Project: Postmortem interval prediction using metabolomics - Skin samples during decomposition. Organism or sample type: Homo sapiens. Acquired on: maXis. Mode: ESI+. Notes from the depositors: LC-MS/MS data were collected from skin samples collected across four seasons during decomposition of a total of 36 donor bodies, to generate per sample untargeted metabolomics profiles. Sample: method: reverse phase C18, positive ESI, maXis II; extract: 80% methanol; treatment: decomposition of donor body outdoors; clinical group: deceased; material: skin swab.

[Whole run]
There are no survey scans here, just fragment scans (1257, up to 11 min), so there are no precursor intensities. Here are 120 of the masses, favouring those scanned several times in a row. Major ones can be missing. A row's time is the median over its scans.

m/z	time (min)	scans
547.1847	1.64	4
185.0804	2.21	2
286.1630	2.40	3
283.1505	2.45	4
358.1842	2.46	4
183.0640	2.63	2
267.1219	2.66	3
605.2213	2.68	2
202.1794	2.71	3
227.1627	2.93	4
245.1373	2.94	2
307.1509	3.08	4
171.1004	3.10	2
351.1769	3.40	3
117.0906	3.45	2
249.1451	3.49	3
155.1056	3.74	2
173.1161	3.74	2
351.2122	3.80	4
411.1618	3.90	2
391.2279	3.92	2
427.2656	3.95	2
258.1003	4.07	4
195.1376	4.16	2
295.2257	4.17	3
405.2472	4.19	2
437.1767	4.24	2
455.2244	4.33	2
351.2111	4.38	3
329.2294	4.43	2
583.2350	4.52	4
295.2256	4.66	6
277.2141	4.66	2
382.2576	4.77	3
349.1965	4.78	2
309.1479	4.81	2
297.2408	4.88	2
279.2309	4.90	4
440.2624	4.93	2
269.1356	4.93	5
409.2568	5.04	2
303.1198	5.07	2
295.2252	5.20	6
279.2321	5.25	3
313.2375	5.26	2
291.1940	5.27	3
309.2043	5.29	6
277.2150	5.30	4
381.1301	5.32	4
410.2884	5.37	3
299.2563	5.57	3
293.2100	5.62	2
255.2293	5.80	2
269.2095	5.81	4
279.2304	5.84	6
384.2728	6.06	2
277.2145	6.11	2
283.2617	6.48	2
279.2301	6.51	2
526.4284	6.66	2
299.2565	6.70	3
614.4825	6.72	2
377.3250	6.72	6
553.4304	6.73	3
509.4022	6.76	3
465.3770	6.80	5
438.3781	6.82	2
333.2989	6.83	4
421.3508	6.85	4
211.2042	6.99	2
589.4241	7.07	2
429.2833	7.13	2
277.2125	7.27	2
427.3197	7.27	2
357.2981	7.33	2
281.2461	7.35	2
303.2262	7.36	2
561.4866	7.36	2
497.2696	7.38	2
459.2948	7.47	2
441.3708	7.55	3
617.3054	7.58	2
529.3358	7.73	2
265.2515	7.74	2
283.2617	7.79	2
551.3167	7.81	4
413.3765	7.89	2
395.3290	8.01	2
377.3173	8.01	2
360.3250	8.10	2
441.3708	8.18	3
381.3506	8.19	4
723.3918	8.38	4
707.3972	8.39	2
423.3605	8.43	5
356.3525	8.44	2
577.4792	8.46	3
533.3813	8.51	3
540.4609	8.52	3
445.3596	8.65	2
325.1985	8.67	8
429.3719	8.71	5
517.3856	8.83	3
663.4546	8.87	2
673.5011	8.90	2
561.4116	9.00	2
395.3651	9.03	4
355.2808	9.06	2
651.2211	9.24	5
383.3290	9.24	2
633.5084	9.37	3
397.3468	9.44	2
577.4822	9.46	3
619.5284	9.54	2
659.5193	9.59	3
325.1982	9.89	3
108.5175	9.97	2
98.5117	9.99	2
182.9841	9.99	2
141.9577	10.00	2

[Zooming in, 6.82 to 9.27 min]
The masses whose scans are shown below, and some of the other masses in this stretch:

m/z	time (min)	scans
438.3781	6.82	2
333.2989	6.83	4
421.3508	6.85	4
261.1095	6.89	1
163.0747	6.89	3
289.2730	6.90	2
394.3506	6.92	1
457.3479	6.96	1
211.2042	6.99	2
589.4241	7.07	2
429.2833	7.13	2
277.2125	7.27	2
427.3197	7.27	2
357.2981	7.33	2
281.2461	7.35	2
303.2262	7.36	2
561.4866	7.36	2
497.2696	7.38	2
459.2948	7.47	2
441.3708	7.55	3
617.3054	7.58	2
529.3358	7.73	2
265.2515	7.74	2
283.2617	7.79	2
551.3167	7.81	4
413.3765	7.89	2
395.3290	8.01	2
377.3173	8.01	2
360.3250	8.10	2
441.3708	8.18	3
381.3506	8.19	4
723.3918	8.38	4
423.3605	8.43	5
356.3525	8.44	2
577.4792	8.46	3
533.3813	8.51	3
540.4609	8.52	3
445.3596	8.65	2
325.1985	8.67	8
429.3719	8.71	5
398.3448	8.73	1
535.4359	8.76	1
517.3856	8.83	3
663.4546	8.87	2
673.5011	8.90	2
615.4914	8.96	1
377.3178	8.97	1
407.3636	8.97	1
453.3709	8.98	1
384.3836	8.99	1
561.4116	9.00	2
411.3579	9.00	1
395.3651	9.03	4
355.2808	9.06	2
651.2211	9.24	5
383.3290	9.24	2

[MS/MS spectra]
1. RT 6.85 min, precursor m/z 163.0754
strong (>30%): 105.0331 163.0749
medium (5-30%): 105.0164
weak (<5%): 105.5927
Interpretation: The ion is C10H11O2+. This scan alone may not settle the call. (p = 0.95).
Chance of each structure:
  Allyl benzoate, C=CCOC(=O)c1ccccc1 as [M+H]+: 0.28
  3-hydroxypropyl benzoate, O=C(OCCCO)c1ccccc1 as [M+H-H2O]+: 0.12
  Benzoylacetone, CC(=O)CC(=O)c1ccccc1 as [M+H]+: 0.10
  something else: 0.50
Annotated peaks:
  163.0749 precursor
  105.0331 C7H5O+ (loss of C3H6O)

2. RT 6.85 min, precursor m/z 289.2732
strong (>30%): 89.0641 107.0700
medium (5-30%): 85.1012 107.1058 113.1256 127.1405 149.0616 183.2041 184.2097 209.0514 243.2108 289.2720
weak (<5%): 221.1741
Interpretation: The ion is C17H37O3+. This scan alone may not settle the call.

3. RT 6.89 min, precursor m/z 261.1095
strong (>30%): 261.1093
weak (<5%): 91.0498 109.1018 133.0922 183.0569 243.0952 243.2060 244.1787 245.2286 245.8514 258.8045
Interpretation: The ion is C13H18NaO4+. This ion alone may not settle the call.

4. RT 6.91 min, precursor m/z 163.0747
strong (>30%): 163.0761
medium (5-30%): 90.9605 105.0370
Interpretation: The ion is C10H11O2+. This scan alone may not settle the call.

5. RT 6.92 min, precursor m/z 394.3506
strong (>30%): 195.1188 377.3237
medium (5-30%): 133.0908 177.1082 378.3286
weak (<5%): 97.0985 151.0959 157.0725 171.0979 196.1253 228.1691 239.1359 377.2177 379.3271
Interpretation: Tentative composition C21H48NO5+. (p = 0.83). Likely class: Organooxygen compounds. This scan alone may not settle the call.
Annotated peaks:
  377.3237 C21H45O5+ (loss of NH3)

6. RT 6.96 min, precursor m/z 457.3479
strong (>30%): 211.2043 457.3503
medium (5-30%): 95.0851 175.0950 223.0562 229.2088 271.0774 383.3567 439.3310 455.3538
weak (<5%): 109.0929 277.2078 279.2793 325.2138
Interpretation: No formula scored well. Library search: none.

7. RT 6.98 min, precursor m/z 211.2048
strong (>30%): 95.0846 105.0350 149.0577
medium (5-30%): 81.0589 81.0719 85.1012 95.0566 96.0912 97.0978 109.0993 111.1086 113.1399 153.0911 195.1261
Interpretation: The ion is C14H27O+. This scan alone may not settle the call. Much of the strong signal is not assigned to this ion.

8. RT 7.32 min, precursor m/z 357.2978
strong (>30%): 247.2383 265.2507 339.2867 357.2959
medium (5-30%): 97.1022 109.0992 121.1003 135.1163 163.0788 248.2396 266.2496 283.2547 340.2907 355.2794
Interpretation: Likely formula C21H40O4 ([M+H]+, ion C21H41O4+). (p = 0.92).
Annotated peaks:
  339.2867 C21H39O3+ (loss of H2O)
  265.2507 C18H33O+ (loss of C3H8O3)
  135.1163 C10H15+
  121.1003 C9H13+
  97.1022 C7H13+

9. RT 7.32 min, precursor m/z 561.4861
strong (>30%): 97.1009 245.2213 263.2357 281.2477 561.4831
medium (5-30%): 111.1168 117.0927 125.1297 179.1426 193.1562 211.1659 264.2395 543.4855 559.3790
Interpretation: The ion is C36H65O4+. (p = 1.00).
Annotated peaks:
  561.4831 precursor
  281.2477 C18H33O2+
  263.2357 C18H31O+
  179.1426 C12H19O+
  117.0927 C6H13O2+
  111.1168 C8H15+
  97.1009 C7H13+

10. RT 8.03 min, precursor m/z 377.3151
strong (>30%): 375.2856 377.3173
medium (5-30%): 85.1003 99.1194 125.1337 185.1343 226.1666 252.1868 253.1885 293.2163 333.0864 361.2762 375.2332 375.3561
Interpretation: Low-mass fragments fit 125.1337 C9H17+, 85.1003 C6H13+. No formula scored well. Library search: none.

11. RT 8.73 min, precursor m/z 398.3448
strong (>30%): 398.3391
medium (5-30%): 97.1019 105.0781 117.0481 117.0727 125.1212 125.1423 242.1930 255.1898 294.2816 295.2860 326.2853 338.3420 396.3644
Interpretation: Low-mass fragments fit 97.1019 C7H13+. No formula scored well. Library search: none.

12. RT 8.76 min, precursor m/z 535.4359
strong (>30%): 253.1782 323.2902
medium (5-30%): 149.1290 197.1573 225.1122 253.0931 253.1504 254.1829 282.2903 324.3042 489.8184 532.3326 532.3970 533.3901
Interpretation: Tentative composition C33H59O5+. Much of the strong signal is not assigned to this ion.

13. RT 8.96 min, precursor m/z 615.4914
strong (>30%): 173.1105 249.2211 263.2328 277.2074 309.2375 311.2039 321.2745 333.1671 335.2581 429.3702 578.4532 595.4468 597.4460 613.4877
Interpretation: Tentative composition C39H67O5+. This scan alone may not settle the call.

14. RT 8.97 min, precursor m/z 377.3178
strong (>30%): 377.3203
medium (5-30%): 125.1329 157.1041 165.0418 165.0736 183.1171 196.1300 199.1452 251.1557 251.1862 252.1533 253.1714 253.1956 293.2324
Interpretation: Tentative composition C28H41+. This scan alone may not settle the call.

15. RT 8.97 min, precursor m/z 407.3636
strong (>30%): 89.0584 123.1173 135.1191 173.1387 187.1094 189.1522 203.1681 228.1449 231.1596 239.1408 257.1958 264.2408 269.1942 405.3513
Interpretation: Tentative composition C30H47+. This scan alone may not settle the call. Much of the strong signal is not assigned to this ion.

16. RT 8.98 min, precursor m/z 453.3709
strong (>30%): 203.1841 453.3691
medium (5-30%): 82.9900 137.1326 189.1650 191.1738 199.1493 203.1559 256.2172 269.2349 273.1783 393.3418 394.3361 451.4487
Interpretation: Tentative composition C31H49O2+. This scan alone may not settle the call.

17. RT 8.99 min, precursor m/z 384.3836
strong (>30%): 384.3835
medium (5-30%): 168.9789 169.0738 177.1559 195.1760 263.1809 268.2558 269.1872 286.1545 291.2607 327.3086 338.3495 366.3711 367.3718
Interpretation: Tentative composition C24H50NO2+. This scan alone may not settle the call.

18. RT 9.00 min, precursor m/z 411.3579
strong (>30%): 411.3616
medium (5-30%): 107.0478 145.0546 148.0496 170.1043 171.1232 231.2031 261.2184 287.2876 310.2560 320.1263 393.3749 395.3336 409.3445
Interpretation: Tentative composition C29H47O+. This scan alone may not settle the call.

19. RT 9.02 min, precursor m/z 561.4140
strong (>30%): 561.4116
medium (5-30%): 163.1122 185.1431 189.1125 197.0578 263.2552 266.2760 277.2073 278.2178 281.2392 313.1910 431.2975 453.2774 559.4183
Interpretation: No formula scored well. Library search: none.

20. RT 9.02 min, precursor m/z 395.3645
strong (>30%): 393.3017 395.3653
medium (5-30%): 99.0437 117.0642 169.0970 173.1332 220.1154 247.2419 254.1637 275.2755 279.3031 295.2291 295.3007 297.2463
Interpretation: Tentative composition C29H47+. This scan alone may not settle the call. Much of the strong signal is not assigned to this ion.

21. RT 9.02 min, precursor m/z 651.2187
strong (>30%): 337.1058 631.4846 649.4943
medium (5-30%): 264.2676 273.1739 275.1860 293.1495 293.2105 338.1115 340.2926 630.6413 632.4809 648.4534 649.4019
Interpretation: The ion is C36H36NaO10+. This scan alone may not settle the call. Much of the strong signal is not assigned to this ion.

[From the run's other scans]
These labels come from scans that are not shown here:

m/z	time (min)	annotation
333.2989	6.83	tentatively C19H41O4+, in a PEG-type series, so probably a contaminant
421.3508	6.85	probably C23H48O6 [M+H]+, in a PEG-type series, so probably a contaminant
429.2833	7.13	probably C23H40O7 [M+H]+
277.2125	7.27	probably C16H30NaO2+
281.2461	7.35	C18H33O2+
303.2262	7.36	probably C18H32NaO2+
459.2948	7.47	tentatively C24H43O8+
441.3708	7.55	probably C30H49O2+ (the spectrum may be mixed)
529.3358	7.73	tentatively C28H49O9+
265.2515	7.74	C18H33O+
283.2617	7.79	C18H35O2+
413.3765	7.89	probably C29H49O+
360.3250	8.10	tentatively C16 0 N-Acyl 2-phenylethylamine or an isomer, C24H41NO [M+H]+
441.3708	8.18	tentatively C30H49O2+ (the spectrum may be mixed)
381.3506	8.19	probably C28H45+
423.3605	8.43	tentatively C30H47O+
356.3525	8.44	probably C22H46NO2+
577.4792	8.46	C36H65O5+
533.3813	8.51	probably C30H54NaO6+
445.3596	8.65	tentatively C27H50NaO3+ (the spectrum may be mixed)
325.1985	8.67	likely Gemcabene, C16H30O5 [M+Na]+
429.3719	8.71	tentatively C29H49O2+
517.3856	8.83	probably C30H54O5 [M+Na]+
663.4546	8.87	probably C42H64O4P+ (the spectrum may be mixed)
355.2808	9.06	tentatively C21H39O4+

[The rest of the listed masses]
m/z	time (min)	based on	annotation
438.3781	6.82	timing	probably [M+NH4]+ of the molecule that gives 421.3508 (C23H48O6), in a PEG-type series, so probably a contaminant
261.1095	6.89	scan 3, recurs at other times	probably C13H18NaO4+ (perhaps background, or a peak's tail)
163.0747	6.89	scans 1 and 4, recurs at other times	probably C10H11O2+ (perhaps background, or a peak's tail)
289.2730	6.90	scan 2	probably C17H37O3+, in a PEG-type series, so probably a contaminant
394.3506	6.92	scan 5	tentatively C21H48NO5+, in a PEG-type series, so probably a contaminant
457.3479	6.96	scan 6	unlabelled
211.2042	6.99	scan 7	probably C14H27O+ (the spectrum may be mixed)
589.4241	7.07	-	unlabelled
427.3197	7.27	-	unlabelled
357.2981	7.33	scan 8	probably C21H40O4 [M+H]+
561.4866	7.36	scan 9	C36H65O4+
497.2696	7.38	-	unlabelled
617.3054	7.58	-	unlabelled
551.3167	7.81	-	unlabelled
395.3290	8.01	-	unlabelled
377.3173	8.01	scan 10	unlabelled
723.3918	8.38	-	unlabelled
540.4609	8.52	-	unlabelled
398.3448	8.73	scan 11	unlabelled
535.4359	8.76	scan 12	tentatively C33H59O5+ (the spectrum may be mixed)
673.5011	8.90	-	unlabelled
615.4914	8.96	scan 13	tentatively C39H67O5+
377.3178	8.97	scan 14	tentatively C28H41+
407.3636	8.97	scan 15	tentatively C30H47+ (the spectrum may be mixed)
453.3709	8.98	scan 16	tentatively C31H49O2+
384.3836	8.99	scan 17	tentatively C24H50NO2+
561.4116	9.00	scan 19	unlabelled
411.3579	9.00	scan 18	tentatively C29H47O+
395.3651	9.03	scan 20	tentatively C29H47+ (the spectrum may be mixed)
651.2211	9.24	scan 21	probably C36H36NaO10+ (the spectrum may be mixed)
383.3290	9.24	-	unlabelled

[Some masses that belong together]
- At 6.85 min, 2 masses probably come from one molecule, C23H48O6, in a PEG-type series, so probably a contaminant: 421.3508 [M+H]+ and 438.3781 [M+NH4]+.